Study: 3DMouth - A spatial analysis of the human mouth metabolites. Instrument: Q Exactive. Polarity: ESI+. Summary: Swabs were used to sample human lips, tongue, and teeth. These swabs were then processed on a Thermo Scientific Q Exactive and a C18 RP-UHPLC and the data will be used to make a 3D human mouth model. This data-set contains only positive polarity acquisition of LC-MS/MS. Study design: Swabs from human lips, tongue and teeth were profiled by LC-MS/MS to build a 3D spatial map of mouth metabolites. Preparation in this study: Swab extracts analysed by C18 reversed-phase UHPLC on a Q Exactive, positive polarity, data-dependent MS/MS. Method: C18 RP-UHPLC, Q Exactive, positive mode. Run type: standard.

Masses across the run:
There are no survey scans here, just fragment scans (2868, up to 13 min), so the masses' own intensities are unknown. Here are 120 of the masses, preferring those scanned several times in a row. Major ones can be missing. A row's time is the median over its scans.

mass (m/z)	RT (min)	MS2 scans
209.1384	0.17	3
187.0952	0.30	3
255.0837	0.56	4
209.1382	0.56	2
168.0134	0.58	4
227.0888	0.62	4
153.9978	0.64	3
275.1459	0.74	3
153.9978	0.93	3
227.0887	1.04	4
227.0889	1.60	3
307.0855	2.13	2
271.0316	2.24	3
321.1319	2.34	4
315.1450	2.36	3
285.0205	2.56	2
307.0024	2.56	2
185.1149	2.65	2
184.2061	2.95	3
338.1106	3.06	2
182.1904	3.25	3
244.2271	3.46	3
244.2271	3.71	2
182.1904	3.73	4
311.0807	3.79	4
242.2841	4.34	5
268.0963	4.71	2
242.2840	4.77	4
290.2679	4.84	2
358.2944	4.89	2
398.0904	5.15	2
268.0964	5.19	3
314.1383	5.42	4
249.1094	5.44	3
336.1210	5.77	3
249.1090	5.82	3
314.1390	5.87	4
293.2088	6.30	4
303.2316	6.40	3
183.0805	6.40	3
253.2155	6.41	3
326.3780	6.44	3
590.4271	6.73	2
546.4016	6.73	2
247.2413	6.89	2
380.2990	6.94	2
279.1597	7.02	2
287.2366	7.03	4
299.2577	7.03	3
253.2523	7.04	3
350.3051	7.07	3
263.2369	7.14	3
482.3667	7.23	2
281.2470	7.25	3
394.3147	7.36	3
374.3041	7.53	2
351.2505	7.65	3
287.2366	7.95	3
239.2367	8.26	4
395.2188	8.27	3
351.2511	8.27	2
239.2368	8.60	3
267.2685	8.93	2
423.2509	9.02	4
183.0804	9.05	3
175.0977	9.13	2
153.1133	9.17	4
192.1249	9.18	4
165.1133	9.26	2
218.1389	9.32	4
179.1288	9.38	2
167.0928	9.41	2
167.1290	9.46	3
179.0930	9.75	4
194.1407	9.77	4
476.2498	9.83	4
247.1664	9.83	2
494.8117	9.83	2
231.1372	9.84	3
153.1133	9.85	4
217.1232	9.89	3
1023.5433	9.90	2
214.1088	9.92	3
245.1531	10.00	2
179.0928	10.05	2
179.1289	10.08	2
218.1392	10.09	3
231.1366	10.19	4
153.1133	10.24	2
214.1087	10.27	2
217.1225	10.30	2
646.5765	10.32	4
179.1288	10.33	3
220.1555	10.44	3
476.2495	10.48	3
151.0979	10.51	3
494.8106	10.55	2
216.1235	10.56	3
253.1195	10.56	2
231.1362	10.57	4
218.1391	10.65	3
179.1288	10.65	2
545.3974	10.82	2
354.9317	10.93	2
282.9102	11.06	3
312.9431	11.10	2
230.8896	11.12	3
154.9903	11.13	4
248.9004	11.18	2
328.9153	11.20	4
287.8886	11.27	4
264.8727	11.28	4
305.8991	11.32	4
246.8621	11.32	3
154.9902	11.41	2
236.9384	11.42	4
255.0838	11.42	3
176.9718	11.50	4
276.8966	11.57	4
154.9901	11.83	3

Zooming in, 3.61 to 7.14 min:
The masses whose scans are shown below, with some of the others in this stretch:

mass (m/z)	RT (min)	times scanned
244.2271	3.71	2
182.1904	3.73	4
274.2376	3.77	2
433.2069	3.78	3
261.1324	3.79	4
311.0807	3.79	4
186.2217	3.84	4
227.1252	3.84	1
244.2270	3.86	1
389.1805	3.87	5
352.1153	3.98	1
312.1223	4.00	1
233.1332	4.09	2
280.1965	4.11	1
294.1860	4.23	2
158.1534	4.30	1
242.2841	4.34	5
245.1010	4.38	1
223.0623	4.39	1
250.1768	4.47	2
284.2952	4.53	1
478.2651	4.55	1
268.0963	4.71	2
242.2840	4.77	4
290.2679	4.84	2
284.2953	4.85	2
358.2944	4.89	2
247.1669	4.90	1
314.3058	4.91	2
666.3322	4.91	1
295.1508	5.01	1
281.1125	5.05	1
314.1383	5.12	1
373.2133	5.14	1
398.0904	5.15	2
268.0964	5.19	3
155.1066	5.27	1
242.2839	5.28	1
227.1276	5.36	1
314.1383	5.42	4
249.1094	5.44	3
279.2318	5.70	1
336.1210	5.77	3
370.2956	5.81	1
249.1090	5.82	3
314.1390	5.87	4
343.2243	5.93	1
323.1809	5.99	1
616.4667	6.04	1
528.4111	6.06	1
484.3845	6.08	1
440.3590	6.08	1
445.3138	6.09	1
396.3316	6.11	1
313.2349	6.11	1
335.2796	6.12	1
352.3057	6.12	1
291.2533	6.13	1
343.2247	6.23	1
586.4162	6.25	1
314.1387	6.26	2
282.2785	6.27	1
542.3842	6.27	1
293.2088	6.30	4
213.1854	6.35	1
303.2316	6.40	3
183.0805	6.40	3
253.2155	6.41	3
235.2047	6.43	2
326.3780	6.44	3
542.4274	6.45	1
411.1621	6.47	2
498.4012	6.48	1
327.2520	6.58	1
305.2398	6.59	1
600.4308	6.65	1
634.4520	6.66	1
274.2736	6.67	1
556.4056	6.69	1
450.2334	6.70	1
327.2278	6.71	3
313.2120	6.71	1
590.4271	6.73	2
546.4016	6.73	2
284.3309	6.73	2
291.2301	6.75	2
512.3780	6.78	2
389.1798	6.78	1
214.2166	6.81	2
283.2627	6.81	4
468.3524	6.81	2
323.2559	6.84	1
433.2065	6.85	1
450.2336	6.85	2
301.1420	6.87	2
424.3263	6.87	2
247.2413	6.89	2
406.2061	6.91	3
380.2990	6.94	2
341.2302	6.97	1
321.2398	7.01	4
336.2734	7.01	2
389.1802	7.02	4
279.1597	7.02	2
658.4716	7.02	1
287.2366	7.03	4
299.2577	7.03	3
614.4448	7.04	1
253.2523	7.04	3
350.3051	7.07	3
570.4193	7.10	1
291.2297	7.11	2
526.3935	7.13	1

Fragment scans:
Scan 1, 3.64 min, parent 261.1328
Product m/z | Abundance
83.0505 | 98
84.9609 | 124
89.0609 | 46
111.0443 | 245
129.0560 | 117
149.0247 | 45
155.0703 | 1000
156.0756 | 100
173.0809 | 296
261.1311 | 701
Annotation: Probably not a sample metabolite as such: magnesium adduct ion, MgC12H19N3O2+.

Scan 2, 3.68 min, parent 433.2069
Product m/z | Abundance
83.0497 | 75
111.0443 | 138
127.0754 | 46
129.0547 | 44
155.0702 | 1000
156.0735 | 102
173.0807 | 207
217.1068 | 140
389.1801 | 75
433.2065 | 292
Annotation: [M+H]+ of C20H32O10; best candidate, uncertain: 1,4,7,14,17,20-hexaoxacyclohexacosane-8,13,21,26-tetrone, O=C1CCCCC(=O)OCCOCCOC(=O)CCCCC(=O)OCCOCCO1. Class: Carboxylic acids and derivatives.
Peaks:
- 433.2065: C20H33O10+ precursor
- 389.1801: C18H29O9+
- 217.1068: C10H17O5+
- 173.0807: C8H13O4+
- 155.0702: C8H11O3+
- 129.0547: C6H9O3+
- 127.0754: C7H11O2+
- 111.0443: C6H7O2+
- 83.0497: C5H7O+
Ranked candidates for C20H32O10 [M+H]+:
- 1,4,7,14,17,20-hexaoxacyclohexacosane-8,13,21,26-tetrone, O=C1CCCCC(=O)OCCOCCOC(=O)CCCCC(=O)OCCOCCO1 67%
- not listed 33%

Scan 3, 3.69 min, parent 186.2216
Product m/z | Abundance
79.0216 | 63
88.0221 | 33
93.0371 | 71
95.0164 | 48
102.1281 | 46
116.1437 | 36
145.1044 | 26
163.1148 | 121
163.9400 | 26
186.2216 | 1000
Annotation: Tentative composition C12H28N+. May be an in-source fragment.

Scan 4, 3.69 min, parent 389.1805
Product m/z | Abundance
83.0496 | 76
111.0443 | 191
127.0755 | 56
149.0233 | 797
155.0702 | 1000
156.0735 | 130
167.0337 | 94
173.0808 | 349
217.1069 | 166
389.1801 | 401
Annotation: [M+H]+ of C18H28O9; best candidate, uncertain: 1,4,7,14,17-pentaoxacyclotricosane-8,13,18,23-tetrone, O=C1CCCCC(=O)OCCOC(=O)CCCCC(=O)OCCOCCO1.
Peaks:
- 389.1801: C18H29O9+ precursor
- 217.1069: C10H17O5+
- 173.0808: C8H13O4+
- 167.0337: C8H7O4+
- 155.0702: C8H11O3+
- 149.0233: C8H5O3+
- 127.0755: C7H11O2+
- 111.0443: C6H7O2+
- 83.0496: C5H7O+
Ranked candidates for C18H28O9 [M+H]+:
- 1,4,7,14,17-pentaoxacyclotricosane-8,13,18,23-tetrone, O=C1CCCCC(=O)OCCOC(=O)CCCCC(=O)OCCOCCO1 65%
- not listed 35%

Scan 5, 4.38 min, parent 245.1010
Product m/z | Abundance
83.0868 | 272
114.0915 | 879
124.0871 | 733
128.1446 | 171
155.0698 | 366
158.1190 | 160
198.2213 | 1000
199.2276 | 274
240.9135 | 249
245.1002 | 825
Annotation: Fragments with one fitting formula: 83.0868 C6H11+. Formula: undetermined. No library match.

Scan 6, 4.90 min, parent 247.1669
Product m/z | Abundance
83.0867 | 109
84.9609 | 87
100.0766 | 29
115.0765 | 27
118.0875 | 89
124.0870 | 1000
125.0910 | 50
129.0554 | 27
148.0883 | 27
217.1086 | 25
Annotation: Possibly a dimer of the ion at 124.0870. Fragments with one fitting formula: 118.0875 C5H12NO2+, 83.0867 C6H11+. Formula: undetermined. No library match.

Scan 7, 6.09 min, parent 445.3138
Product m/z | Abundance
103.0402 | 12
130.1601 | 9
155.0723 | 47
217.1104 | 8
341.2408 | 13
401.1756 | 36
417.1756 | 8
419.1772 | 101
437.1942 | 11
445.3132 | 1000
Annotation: Ion formula C22H46NaO7+; adduct and structure open. This ion alone may not settle the call.

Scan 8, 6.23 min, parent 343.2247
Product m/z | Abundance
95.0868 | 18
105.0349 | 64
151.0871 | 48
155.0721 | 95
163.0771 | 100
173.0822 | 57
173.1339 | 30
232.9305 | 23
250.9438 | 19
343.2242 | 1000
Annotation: [M+Na]+ of C20H32O3; best candidate, uncertain: Grindelic acid, CC1=CCC2C(C)(C)CCCC2(C)C12CCC(C)(CC(=O)O)O2.
Peaks:
- 343.2242: C20H32NaO3+ precursor
- 173.1339: C13H17+
- 163.0771: C10H11O2+
- 155.0721: C8H11O3+
- 105.0349: C7H5O+
- 95.0868: C7H11+
Ranked candidates for C20H32O3 [M+Na]+:
- Grindelic acid, CC1=CCC2C(C)(C)CCCC2(C)C12CCC(C)(CC(=O)O)O2 57%
- not listed 43%

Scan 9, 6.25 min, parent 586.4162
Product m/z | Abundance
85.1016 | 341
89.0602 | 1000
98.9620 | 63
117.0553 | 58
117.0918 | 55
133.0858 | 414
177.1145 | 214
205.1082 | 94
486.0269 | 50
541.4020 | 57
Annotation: Likely formula C28H56O11 ([M+NH4]+, ion C28H60NO11+). Class: Carboxylic acids and derivatives.
Peaks:
- 541.4020: C27H57O10+
- 205.1082: C9H17O5+
- 177.1145: C8H17O4+
- 133.0858: C6H13O3+
- 117.0918: C6H13O2+
- 117.0553: C5H9O3+
- 89.0602: C4H9O2+
- 85.1016: C6H13+
Ranked candidates for C28H56O11 [M+NH4]+:
- CCCCCCCCCOCCOCCOCCOCCOCCOCCOCCOCCOCCC(=O)O (in silico) 15%
- CCCCCCCCCOCCOCCOCCOCCOCCOCCOCCOCCOCC(=O)OC (in silico) 6%
- not listed 79%

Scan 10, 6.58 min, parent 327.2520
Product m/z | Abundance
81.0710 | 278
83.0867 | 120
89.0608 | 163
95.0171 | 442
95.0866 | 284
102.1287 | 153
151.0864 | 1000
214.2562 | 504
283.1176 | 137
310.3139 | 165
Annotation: Fragments with one fitting formula: 102.1287 C6H16N+, 95.0866 C7H11+, 89.0608 C4H9O2+, 83.0867 C6H11+, 81.0710 C6H9+. Formula: undetermined. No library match.

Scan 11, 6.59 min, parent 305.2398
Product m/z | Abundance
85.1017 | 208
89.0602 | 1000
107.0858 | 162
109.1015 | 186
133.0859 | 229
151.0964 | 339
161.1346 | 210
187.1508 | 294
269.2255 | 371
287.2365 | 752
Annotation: Fragments with one fitting formula: 89.0602 C4H9O2+, 85.1017 C6H13+. Formula: undetermined. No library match.

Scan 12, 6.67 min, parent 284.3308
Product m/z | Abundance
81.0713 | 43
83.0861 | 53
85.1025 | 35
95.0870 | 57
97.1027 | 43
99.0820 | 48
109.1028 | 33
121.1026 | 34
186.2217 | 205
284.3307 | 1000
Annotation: Ion formula C19H42N+; adduct and structure open. Class: Organonitrogen compounds. A better scan would help confirm this.
Peaks:
- 284.3307: C19H42N+ precursor
- 186.2217: C12H28N+
- 97.1027: C7H13+
- 85.1025: C6H13+
- 83.0861: C6H11+

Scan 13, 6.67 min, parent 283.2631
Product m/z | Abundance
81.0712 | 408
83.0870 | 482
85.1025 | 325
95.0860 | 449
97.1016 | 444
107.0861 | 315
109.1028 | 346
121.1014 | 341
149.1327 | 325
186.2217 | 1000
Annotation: Ion formula C18H35O2+; adduct and structure open. A better scan would help confirm this.
Peaks:
- 149.1327: C11H17+
- 121.1014: C9H13+
- 109.1028: C8H13+
- 107.0861: C8H11+
- 97.1016: C7H13+
- 95.0860: C7H11+
- 85.1025: C6H13+
- 83.0870: C6H11+
- 81.0712: C6H9+

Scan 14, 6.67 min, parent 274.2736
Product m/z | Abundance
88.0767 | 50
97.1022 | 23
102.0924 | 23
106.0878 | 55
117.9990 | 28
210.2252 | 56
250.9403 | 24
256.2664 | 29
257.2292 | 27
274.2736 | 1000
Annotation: Ion formula C16H36NO2+; adduct and structure open.

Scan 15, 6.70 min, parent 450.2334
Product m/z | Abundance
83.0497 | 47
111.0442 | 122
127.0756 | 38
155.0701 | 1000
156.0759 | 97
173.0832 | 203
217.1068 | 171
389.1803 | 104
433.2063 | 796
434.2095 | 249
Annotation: Likely 1,4,7,14,17,20-hexaoxacyclohexacosane-8,13,21,26-tetrone, O=C1CCCCC(=O)OCCOCCOC(=O)CCCCC(=O)OCCOCCO1 (C20H32O10, [M+NH4]+). Class: Carboxylic acids and derivatives.
Peaks:
- 433.2063: C20H33O10+
- 389.1803: C18H29O9+
- 217.1068: C10H17O5+
- 173.0832: C8H13O4+
- 155.0701: C8H11O3+
- 111.0442: C6H7O2+
- 83.0497: C5H7O+
Ranked candidates for C20H32O10 [M+NH4]+:
- 1,4,7,14,17,20-hexaoxacyclohexacosane-8,13,21,26-tetrone, O=C1CCCCC(=O)OCCOCCOC(=O)CCCCC(=O)OCCOCCO1 74%
- not listed 26%

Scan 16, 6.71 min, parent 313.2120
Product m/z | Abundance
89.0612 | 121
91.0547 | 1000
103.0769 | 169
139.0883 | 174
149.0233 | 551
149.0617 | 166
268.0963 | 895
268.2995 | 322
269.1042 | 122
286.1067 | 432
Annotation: Fragments with one fitting formula: 139.0883 C7H11N2O+, 103.0769 C5H11O2+, 91.0547 C7H7+, 89.0612 C4H9O2+. Formula: undetermined. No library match.

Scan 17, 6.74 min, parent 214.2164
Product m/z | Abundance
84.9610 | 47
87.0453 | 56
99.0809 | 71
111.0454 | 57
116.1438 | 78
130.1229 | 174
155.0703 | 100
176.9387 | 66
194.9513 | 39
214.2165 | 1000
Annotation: Tentative composition C13H28NO+. A better scan would help confirm this.

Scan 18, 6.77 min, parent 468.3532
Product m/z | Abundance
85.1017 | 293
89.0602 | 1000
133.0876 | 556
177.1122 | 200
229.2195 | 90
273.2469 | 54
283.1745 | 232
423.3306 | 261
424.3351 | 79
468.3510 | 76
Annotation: Tentative composition C23H50NO8+. This ion alone may not settle the call.
Peaks:
- 468.3510: C23H50NO8+ precursor
- 423.3306: C22H47O7+
- 283.1745: C12H27O7+
- 177.1122: C8H17O4+
- 133.0876: C6H13O3+
- 89.0602: C4H9O2+
- 85.1017: C6H13+

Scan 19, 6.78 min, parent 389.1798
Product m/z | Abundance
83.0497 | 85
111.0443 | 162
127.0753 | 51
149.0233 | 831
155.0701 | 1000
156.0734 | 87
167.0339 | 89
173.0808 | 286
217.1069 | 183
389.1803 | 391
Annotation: [M+H]+ of C18H28O9; best candidate, uncertain: 1,4,7,14,17-pentaoxacyclotricosane-8,13,18,23-tetrone, O=C1CCCCC(=O)OCCOC(=O)CCCCC(=O)OCCOCCO1.
Peaks:
- 389.1803: C18H29O9+ precursor
- 217.1069: C10H17O5+
- 173.0808: C8H13O4+
- 167.0339: C8H7O4+
- 155.0701: C8H11O3+
- 149.0233: C8H5O3+
- 127.0753: C7H11O2+
- 111.0443: C6H7O2+
- 83.0497: C5H7O+
Ranked candidates for C18H28O9 [M+H]+:
- 1,4,7,14,17-pentaoxacyclotricosane-8,13,18,23-tetrone, O=C1CCCCC(=O)OCCOC(=O)CCCCC(=O)OCCOCCO1 65%
- not listed 35%

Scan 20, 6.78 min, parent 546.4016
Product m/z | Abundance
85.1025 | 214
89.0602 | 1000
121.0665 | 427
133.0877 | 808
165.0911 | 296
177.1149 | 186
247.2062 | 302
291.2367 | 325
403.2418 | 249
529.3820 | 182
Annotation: Tentatively CCCCCCCCCc1ccc(OCCOCCOCCOCCOCCOCCOCCO)cc1 or a related isomer (C29H52O8, [M+NH4]+). Class: Benzene and substituted derivatives.
Peaks:
- 247.2062: C17H27O+
- 165.0911: C10H13O2+
- 121.0665: C8H9O+
- 85.1025: C6H13+
Ranked candidates for C29H52O8 [M+NH4]+:
- CCCCCCCCCc1ccc(OCCOCCOCCOCCOCCOCCOCCO)cc1 22%
- CCCCCCC(C)(C)c1ccc(OCCOCCOCCOCCOCCOCCOCCO)cc1 18%
- not listed 60%

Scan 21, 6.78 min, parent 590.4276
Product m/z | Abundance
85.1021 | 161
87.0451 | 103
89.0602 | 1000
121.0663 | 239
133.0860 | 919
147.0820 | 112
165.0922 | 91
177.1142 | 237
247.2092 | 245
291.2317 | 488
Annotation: Tentatively CCCCCCCCCc1ccc(OCCOCCOCCOCCOCCOCCOCCOCCO)cc1 or a related isomer (C31H56O9, [M+NH4]+). Class: Phenol ethers.
Peaks:
- 291.2317: C19H31O2+
- 165.0922: C10H13O2+
- 147.0820: C10H11O+
- 121.0663: C8H9O+
- 87.0451: C4H7O2+
- 85.1021: C6H13+
Ranked candidates for C31H56O9 [M+NH4]+:
- CCCCCCCCCc1ccc(OCCOCCOCCOCCOCCOCCOCCOCCO)cc1 30%
- CCCCCCC(C)(C)c1ccc(OCCOCCOCCOCCOCCOCCOCCOCCO)cc1 20%
- not listed 50%

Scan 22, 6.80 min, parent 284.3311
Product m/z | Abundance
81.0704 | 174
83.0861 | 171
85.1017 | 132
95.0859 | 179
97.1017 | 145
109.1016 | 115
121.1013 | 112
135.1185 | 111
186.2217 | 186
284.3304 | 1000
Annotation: Tentative composition C19H42N+. A better scan would help confirm this.

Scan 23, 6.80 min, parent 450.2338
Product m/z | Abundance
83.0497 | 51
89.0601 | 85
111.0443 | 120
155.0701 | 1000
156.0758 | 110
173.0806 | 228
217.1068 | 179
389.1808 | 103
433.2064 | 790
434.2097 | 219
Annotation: Likely 1,4,7,14,17,20-hexaoxacyclohexacosane-8,13,21,26-tetrone, O=C1CCCCC(=O)OCCOCCOC(=O)CCCCC(=O)OCCOCCO1 (C20H32O10, [M+NH4]+).
Peaks:
- 433.2064: C20H33O10+
- 389.1808: C18H29O9+
- 217.1068: C10H17O5+
- 173.0806: C8H13O4+
- 155.0701: C8H11O3+
- 111.0443: C6H7O2+
- 89.0601: C4H9O2+
- 83.0497: C5H7O+
Ranked candidates for C20H32O10 [M+NH4]+:
- 1,4,7,14,17,20-hexaoxacyclohexacosane-8,13,21,26-tetrone, O=C1CCCCC(=O)OCCOCCOC(=O)CCCCC(=O)OCCOCCO1 74%
- not listed 26%

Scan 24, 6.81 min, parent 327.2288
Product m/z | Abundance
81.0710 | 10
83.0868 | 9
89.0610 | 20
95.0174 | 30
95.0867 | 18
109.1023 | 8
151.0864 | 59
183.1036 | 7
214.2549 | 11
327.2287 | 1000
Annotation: Ion formula C20H32NaO2+; adduct and structure open. This ion alone may not settle the call.

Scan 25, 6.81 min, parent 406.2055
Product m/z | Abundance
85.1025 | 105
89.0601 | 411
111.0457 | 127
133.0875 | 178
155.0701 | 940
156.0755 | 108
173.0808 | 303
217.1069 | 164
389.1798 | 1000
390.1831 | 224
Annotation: Tentatively 1,4,7,14,17-pentaoxacyclotricosane-8,13,18,23-tetrone, O=C1CCCCC(=O)OCCOC(=O)CCCCC(=O)OCCOCCO1 or a related isomer (C18H28O9, [M+NH4]+).
Peaks:
- 389.1798: C18H29O9+
- 217.1069: C10H17O5+
- 173.0808: C8H13O4+
- 155.0701: C8H11O3+
- 133.0875: C6H13O3+
- 111.0457: C6H7O2+
- 89.0601: C4H9O2+
- 85.1025: C6H13+
Ranked candidates for C18H28O9 [M+NH4]+:
- 1,4,7,14,17-pentaoxacyclotricosane-8,13,18,23-tetrone, O=C1CCCCC(=O)OCCOC(=O)CCCCC(=O)OCCOCCO1 36%
- not listed 64%

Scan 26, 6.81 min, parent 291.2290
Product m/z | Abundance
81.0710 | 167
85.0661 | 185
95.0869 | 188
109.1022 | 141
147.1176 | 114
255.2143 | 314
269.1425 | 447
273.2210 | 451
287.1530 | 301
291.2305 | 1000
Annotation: Ion formula C19H31O2+; adduct and structure open. A better scan would help confirm this.
Peaks:
- 291.2305: C19H31O2+ precursor
- 273.2210: C19H29O+
- 147.1176: C11H15+
- 109.1022: C8H13+
- 95.0869: C7H11+
- 85.0661: C5H9O+
- 81.0710: C6H9+
Ranked candidates for C19H30O2 [M+H]+:
- androst-5-en-3beta,17beta-diol, CC12CCC(O)CC1=CCC1C2CCC2(C)C(O)CCC12 29%
- 4-Androstenediol, CC12CCC(O)C=C1CCC1C2CCC2(C)C(O)CCC12 5%
- Dihydrotestosterone, CC12CCC3C(CCC4CC(=O)CCC43C)C1CCC2O 4%
- Androsterone, CC12CCC3C(CCC4CC(O)CCC43C)C1CCC2=O 3%
- not listed 59%

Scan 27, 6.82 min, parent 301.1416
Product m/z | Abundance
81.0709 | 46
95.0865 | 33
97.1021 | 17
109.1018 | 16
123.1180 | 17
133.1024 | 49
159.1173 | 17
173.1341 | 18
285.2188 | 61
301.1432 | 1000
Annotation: Likely formula C16H22O4 ([M+Na]+, ion C16H22NaO4+). A better scan would help confirm this.
Peaks:
- 301.1432: C16H22NaO4+ precursor
- 173.1341: C13H17+
- 159.1173: C12H15+
- 133.1024: C10H13+
- 123.1180: C9H15+
- 109.1018: C8H13+
- 97.1021: C7H13+
- 95.0865: C7H11+
- 81.0709: C6H9+

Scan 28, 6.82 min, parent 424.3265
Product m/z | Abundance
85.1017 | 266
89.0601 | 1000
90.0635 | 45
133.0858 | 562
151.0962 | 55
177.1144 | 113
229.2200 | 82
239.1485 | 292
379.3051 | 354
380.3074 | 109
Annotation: Tentative composition C21H46NO7+.
Peaks:
- 379.3051: C20H43O6+
- 239.1485: C10H23O6+
- 177.1144: C8H17O4+
- 151.0962: C6H15O4+
- 133.0858: C6H13O3+
- 89.0601: C4H9O2+
- 85.1017: C6H13+
Ranked candidates for C21H42O7 [M+NH4]+:
- CCCCCCCCCCOCCOCCOCCOCCOCCOC=O (in silico) 13%
- not listed 87%

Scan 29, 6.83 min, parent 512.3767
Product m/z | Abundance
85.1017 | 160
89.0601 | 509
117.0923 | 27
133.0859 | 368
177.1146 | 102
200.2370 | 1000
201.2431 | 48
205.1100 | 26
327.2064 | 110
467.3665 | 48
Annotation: Fragments with one fitting formula: 89.0601 C4H9O2+, 85.1017 C6H13+. Formula: undetermined. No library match.

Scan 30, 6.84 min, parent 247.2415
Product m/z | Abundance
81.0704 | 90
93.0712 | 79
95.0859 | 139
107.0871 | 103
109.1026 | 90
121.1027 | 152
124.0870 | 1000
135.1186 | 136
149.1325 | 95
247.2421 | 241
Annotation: Ion formula C18H31+; adduct and structure open.

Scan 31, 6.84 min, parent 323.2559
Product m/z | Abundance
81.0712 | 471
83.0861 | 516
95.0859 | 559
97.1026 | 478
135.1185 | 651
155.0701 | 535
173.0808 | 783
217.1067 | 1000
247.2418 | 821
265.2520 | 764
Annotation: Tentative composition C20H35O3+.
Peaks:
- 265.2520: C18H33O+
- 247.2418: C18H31+
- 155.0701: C8H11O3+
- 135.1185: C10H15+
- 97.1026: C7H13+
- 95.0859: C7H11+
- 83.0861: C6H11+
- 81.0712: C6H9+

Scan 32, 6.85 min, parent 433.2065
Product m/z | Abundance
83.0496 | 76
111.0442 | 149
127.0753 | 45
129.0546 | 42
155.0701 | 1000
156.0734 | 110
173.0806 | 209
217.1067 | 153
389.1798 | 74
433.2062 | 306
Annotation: [M+H]+ of C20H32O10; best candidate, uncertain: 1,4,7,14,17,20-hexaoxacyclohexacosane-8,13,21,26-tetrone, O=C1CCCCC(=O)OCCOCCOC(=O)CCCCC(=O)OCCOCCO1.
Peaks:
- 433.2062: C20H33O10+ precursor
- 389.1798: C18H29O9+
- 217.1067: C10H17O5+
- 173.0806: C8H13O4+
- 155.0701: C8H11O3+
- 129.0546: C6H9O3+
- 127.0753: C7H11O2+
- 111.0442: C6H7O2+
- 83.0496: C5H7O+
Ranked candidates for C20H32O10 [M+H]+:
- 1,4,7,14,17,20-hexaoxacyclohexacosane-8,13,21,26-tetrone, O=C1CCCCC(=O)OCCOCCOC(=O)CCCCC(=O)OCCOCCO1 67%
- not listed 33%

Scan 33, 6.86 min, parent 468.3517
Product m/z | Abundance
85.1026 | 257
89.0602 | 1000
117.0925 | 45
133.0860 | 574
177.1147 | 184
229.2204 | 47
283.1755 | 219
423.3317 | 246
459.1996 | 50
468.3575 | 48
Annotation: Neutral losses: CH3NO to 423.3317. Fragments with one fitting formula: 89.0602 C4H9O2+, 85.1026 C6H13+. Formula: undetermined. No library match.

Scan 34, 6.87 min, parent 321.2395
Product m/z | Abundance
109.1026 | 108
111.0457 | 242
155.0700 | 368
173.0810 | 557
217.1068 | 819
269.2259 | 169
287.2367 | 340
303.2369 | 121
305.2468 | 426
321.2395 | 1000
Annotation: Tentative composition C18H34NaO3+. A better scan would help confirm this.

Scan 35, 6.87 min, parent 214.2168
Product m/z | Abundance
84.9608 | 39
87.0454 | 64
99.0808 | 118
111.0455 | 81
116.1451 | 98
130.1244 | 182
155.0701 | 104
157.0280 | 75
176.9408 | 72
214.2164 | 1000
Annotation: Tentative composition C13H28NO+. A better scan would help confirm this.
Peaks:
- 214.2164: C13H28NO+ precursor
- 130.1244: C7H16NO+
- 116.1451: C7H18N+
- 99.0808: C6H11O+

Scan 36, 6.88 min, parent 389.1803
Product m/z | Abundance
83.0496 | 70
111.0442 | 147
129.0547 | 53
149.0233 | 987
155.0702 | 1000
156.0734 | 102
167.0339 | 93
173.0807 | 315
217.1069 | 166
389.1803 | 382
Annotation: [M+H]+ of C18H28O9; best candidate, uncertain: 1,4,7,14,17-pentaoxacyclotricosane-8,13,18,23-tetrone, O=C1CCCCC(=O)OCCOC(=O)CCCCC(=O)OCCOCCO1.
Peaks:
- 389.1803: C18H29O9+ precursor
- 217.1069: C10H17O5+
- 173.0807: C8H13O4+
- 167.0339: C8H7O4+
- 155.0702: C8H11O3+
- 149.0233: C8H5O3+
- 129.0547: C6H9O3+
- 111.0442: C6H7O2+
- 83.0496: C5H7O+
Ranked candidates for C18H28O9 [M+H]+:
- 1,4,7,14,17-pentaoxacyclotricosane-8,13,18,23-tetrone, O=C1CCCCC(=O)OCCOC(=O)CCCCC(=O)OCCOCCO1 65%
- not listed 35%

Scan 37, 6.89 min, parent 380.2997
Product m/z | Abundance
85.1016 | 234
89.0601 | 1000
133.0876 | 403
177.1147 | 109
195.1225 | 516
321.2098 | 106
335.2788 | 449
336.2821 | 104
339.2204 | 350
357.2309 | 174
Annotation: Likely formula C19H38O6 ([M+NH4]+, ion C19H42NO6+). Class: Carboxylic acids and derivatives. A better scan would help confirm this.
Peaks:
- 335.2788: C18H39O5+
- 195.1225: C8H19O5+
- 133.0876: C6H13O3+
- 89.0601: C4H9O2+
- 85.1016: C6H13+
Ranked candidates for C19H38O6 [M+NH4]+:
- CCCCCCCCCCOCCOCCOCCOCCOC=O (in silico) 17%
- not listed 83%

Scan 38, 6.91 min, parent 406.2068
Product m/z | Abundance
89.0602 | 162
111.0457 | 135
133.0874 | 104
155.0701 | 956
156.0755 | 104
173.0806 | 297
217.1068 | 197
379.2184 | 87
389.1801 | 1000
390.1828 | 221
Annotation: Tentatively 1,4,7,14,17-pentaoxacyclotricosane-8,13,18,23-tetrone, O=C1CCCCC(=O)OCCOC(=O)CCCCC(=O)OCCOCCO1 or a related isomer (C18H28O9, [M+NH4]+).
Peaks:
- 389.1801: C18H29O9+
- 217.1068: C10H17O5+
- 173.0806: C8H13O4+
- 155.0701: C8H11O3+
- 133.0874: C6H13O3+
- 111.0457: C6H7O2+
- 89.0602: C4H9O2+
Ranked candidates for C18H28O9 [M+NH4]+:
- 1,4,7,14,17-pentaoxacyclotricosane-8,13,18,23-tetrone, O=C1CCCCC(=O)OCCOC(=O)CCCCC(=O)OCCOCCO1 36%
- not listed 64%

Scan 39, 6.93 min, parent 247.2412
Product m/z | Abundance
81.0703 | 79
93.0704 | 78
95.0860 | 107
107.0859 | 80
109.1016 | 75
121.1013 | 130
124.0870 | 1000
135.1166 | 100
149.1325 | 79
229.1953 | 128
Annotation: Tentative composition C18H31+. A better scan would help confirm this. Much of the strong signal is not assigned to this ion.

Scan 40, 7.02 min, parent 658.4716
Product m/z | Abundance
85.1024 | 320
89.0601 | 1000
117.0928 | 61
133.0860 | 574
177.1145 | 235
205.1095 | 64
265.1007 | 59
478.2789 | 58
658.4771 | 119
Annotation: Likely formula C32H64O12 ([M+NH4]+, ion C32H68NO12+). Class: Carboxylic acids and derivatives.
Peaks:
- 658.4771: C32H68NO12+ precursor
- 205.1095: C9H17O5+
- 177.1145: C8H17O4+
- 133.0860: C6H13O3+
- 117.0928: C6H13O2+
- 89.0601: C4H9O2+
- 85.1024: C6H13+
Ranked candidates for C32H64O12 [M+NH4]+:
- CCCCCCCCCCCC(=O)OCCOCCOCCOCCOCCOCCOCCOCCOCCOCCO 6%
- CCCCCCCCCCOCCOCCOCCOCCOCCOCCOCCOCCOCCOCCOC(C)=O 5%
- CCCCCCCCCCCCOCCOCCOCCOCCOCCOCCOCCOCCOCCOCC(=O)O 4%
- CCCCCCCCCCCOCCOCCOCCOCCOCCOCCOCCOCCOCCOCCC(=O)O (in silico) 3%
- not listed 82%

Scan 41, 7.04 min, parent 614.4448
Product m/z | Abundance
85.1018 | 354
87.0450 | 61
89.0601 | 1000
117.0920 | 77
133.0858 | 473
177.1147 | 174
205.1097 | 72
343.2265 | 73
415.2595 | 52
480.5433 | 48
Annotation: Likely formula C30H60O11 ([M+NH4]+, ion C30H64NO11+). Class: Carboxylic acids and derivatives.
Peaks:
- 205.1097: C9H17O5+
- 133.0858: C6H13O3+
- 117.0920: C6H13O2+
- 89.0601: C4H9O2+
- 87.0450: C4H7O2+
- 85.1018: C6H13+
Ranked candidates for C30H60O11 [M+NH4]+:
- CCCCCCCCCCCOCCOCCOCCOCCOCCOCCOCCOCCOCCC(=O)O (in silico) 11%
- CCCCCCCCCCCC(=O)OCCOCCOCCOCCOCCOCCOCCOCCOCCO 6%
- CCCCCCCCCCCOCCOCCOCCOCCOCCOCCOCCOCCOCC(=O)OC (in silico) 6%
- not listed 77%

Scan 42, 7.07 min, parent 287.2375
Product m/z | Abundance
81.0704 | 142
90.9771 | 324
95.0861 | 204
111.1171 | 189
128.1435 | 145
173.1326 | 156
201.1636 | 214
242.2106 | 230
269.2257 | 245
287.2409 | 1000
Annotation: Ion formula C20H31O+; adduct and structure open.
Peaks:
- 287.2409: C20H31O+ precursor
- 269.2257: C20H29+
- 201.1636: C15H21+
- 173.1326: C13H17+
- 111.1171: C8H15+
- 95.0861: C7H11+
- 81.0704: C6H9+

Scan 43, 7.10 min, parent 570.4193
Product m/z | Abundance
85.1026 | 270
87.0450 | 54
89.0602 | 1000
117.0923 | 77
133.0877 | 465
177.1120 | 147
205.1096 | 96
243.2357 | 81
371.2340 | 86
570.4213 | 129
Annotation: Likely formula C28H56O10 ([M+NH4]+, ion C28H60NO10+).
Peaks:
- 570.4213: C28H60NO10+ precursor
- 205.1096: C9H17O5+
- 177.1120: C8H17O4+
- 133.0877: C6H13O3+
- 117.0923: C6H13O2+
- 89.0602: C4H9O2+
- 87.0450: C4H7O2+
- 85.1026: C6H13+

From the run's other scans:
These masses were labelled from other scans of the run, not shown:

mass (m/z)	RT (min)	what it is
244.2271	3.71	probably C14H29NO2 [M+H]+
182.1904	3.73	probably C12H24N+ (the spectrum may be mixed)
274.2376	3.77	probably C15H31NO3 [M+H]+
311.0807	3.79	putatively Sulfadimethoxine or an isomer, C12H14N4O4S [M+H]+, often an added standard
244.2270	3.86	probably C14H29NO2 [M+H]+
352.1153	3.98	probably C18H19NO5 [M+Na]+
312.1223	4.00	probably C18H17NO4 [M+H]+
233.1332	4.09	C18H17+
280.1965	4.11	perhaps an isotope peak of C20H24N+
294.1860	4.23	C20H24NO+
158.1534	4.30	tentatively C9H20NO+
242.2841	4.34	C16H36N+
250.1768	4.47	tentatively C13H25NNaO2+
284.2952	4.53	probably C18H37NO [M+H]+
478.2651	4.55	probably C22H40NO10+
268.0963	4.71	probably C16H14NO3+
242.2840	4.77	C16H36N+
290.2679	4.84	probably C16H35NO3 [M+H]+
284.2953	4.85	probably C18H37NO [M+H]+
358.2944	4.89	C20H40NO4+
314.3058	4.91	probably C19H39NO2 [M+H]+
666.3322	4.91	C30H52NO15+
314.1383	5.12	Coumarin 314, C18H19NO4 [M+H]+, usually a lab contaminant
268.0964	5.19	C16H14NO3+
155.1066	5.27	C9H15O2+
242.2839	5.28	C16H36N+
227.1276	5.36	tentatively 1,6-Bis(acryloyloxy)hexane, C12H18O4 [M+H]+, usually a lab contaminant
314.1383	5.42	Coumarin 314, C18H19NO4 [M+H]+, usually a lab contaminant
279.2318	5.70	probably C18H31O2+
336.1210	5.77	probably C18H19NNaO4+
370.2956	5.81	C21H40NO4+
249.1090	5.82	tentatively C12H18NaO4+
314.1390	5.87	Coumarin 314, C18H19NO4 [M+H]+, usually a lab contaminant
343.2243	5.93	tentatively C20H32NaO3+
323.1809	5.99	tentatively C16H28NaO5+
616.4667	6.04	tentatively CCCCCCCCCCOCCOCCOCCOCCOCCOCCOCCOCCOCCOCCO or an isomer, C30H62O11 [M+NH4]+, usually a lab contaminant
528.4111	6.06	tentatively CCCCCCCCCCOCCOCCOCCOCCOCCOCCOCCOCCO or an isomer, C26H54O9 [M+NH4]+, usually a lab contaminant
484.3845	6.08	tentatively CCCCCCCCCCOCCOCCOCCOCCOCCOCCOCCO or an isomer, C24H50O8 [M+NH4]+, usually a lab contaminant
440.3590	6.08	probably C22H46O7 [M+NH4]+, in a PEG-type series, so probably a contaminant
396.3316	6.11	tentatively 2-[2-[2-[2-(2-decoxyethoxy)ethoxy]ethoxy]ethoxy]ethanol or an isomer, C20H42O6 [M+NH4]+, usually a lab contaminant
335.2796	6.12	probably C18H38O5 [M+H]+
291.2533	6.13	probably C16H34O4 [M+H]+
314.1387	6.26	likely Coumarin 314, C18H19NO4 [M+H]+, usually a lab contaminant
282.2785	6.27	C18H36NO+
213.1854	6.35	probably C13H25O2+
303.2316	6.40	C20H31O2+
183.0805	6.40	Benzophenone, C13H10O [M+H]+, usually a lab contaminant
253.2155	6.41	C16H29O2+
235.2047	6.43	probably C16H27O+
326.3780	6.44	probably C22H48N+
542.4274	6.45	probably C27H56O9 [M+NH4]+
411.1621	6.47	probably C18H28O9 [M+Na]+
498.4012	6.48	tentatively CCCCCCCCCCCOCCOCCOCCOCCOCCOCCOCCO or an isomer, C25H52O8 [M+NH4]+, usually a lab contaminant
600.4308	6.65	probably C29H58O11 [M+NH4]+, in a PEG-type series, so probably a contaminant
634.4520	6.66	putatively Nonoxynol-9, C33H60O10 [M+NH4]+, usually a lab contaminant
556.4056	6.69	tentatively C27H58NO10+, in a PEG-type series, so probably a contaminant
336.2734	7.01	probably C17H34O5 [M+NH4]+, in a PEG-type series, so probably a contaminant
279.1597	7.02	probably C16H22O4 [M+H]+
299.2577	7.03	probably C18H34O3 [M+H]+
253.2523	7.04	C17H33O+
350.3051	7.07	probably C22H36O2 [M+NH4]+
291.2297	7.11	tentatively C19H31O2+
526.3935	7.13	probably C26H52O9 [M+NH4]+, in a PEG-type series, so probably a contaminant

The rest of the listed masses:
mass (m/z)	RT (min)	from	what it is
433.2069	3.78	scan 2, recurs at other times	tentatively 1,4,7,14,17,20-hexaoxacyclohexacosane-8,13,21,26-tetrone, C20H32O10 [M+H]+, usually a lab contaminant (perhaps background, or a peak's tail)
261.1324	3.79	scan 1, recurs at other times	probably a magnesium adduct ion (perhaps background, or a peak's tail)
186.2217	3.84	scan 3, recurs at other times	tentatively C12H28N+ (perhaps background, or a peak's tail)
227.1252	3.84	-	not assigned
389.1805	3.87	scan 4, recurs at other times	tentatively 1,4,7,14,17-pentaoxacyclotricosane-8,13,18,23-tetrone, C18H28O9 [M+H]+, usually a lab contaminant (perhaps background, or a peak's tail)
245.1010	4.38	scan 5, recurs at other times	not assigned (perhaps background, or a peak's tail)
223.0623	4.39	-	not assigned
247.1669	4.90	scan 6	not assigned
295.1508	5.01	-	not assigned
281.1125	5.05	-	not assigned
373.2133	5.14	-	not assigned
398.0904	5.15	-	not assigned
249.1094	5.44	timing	probably [M+Na]+ of the molecule that gives 227.1276 (tentatively 1,6-Bis(acryloyloxy)hexane), usually a lab contaminant
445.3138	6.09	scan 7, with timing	probably [M+Na]+ of the molecule that gives 440.3590 (C22H46O7), in a PEG-type series, so probably a contaminant
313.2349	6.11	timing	probably [M+Na]+ of the molecule that gives 291.2533 (C16H34O4)
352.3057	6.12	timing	probably [M+NH4]+ of the molecule that gives 335.2796 (C18H38O5)
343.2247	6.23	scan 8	tentatively Grindelic acid, C20H32O3 [M+Na]+
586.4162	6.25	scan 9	probably C28H56O11 [M+NH4]+
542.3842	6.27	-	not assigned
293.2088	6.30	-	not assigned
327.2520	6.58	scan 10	not assigned
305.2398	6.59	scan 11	not assigned
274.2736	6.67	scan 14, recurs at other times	probably C16H36NO2+ (perhaps background, or a peak's tail)
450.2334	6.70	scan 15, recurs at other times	likely 1,4,7,14,17,20-hexaoxacyclohexacosane-8,13,21,26-tetrone, C20H32O10 [M+NH4]+, usually a lab contaminant (perhaps background, or a peak's tail)
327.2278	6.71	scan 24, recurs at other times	probably C20H32NaO2+ (perhaps background, or a peak's tail)
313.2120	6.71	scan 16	not assigned
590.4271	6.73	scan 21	tentatively CCCCCCCCCc1ccc(OCCOCCOCCOCCOCCOCCOCCOCCO)cc1 or an isomer, C31H56O9 [M+NH4]+, usually a lab contaminant
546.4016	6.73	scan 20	tentatively CCCCCCCCCc1ccc(OCCOCCOCCOCCOCCOCCOCCO)cc1 or an isomer, C29H52O8 [M+NH4]+, usually a lab contaminant
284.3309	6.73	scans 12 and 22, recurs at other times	probably C19H42N+ (perhaps background, or a peak's tail)
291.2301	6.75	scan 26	probably C19H31O2+
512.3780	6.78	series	likely a PEG-type polymer or detergent, one of a series with steps of C2H4O
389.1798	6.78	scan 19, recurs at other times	tentatively 1,4,7,14,17-pentaoxacyclotricosane-8,13,18,23-tetrone, C18H28O9 [M+H]+, usually a lab contaminant (perhaps background, or a peak's tail)
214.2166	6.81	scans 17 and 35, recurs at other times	tentatively C13H28NO+ (perhaps background, or a peak's tail)
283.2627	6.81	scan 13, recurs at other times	probably C18H35O2+ (perhaps background, or a peak's tail)
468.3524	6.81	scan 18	tentatively C23H50NO8+, in a PEG-type series, so probably a contaminant
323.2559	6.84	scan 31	tentatively C20H35O3+
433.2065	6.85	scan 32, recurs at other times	tentatively 1,4,7,14,17,20-hexaoxacyclohexacosane-8,13,21,26-tetrone, C20H32O10 [M+H]+, usually a lab contaminant (perhaps background, or a peak's tail)
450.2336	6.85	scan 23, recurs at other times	likely 1,4,7,14,17,20-hexaoxacyclohexacosane-8,13,21,26-tetrone, C20H32O10 [M+NH4]+, usually a lab contaminant (perhaps background, or a peak's tail)
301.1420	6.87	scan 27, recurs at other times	probably C16H22O4 [M+Na]+ (perhaps background, or a peak's tail)
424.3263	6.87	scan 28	tentatively C21H46NO7+, in a PEG-type series, so probably a contaminant
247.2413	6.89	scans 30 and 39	probably C18H31+
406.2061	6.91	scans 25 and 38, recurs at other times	tentatively 1,4,7,14,17-pentaoxacyclotricosane-8,13,18,23-tetrone or an isomer, C18H28O9 [M+NH4]+, usually a lab contaminant (perhaps background, or a peak's tail)
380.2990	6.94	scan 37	probably C19H38O6 [M+NH4]+, in a PEG-type series, so probably a contaminant
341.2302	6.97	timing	probably [M+Na]+ of the molecule that gives 336.2734 (C17H34O5), in a PEG-type series, so probably a contaminant
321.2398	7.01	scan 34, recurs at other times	tentatively C18H34NaO3+ (perhaps background, or a peak's tail)
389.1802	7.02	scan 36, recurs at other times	tentatively 1,4,7,14,17-pentaoxacyclotricosane-8,13,18,23-tetrone, C18H28O9 [M+H]+, usually a lab contaminant (perhaps background, or a peak's tail)
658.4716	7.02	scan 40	probably C32H64O12 [M+NH4]+, in a PEG-type series, so probably a contaminant
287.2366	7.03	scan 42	C20H31O+
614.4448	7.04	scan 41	probably C30H60O11 [M+NH4]+, in a PEG-type series, so probably a contaminant
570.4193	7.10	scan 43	probably C28H56O10 [M+NH4]+, in a PEG-type series, so probably a contaminant

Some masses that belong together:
- At 5.36 min, 2 masses probably come from one molecule, tentatively 1,6-Bis(acryloyloxy)hexane (C12H18O4), usually a lab contaminant: 227.1276 [M+H]+ and 249.1094 [M+Na]+.
- At 6.08 min, 2 masses probably come from one molecule, C22H46O7, in a PEG-type series, so probably a contaminant: 440.3590 [M+NH4]+ and 445.3138 [M+Na]+.
- At 6.12 min, 2 masses probably come from one molecule, C18H38O5: 335.2796 [M+H]+ and 352.3057 [M+NH4]+.
- At 6.13 min, 2 masses probably come from one molecule, C16H34O4: 291.2533 [M+H]+ and 313.2349 [M+Na]+.
- At 7.01 min, 2 masses probably come from one molecule, C17H34O5, in a PEG-type series, so probably a contaminant: 336.2734 [M+NH4]+ and 341.2302 [M+Na]+.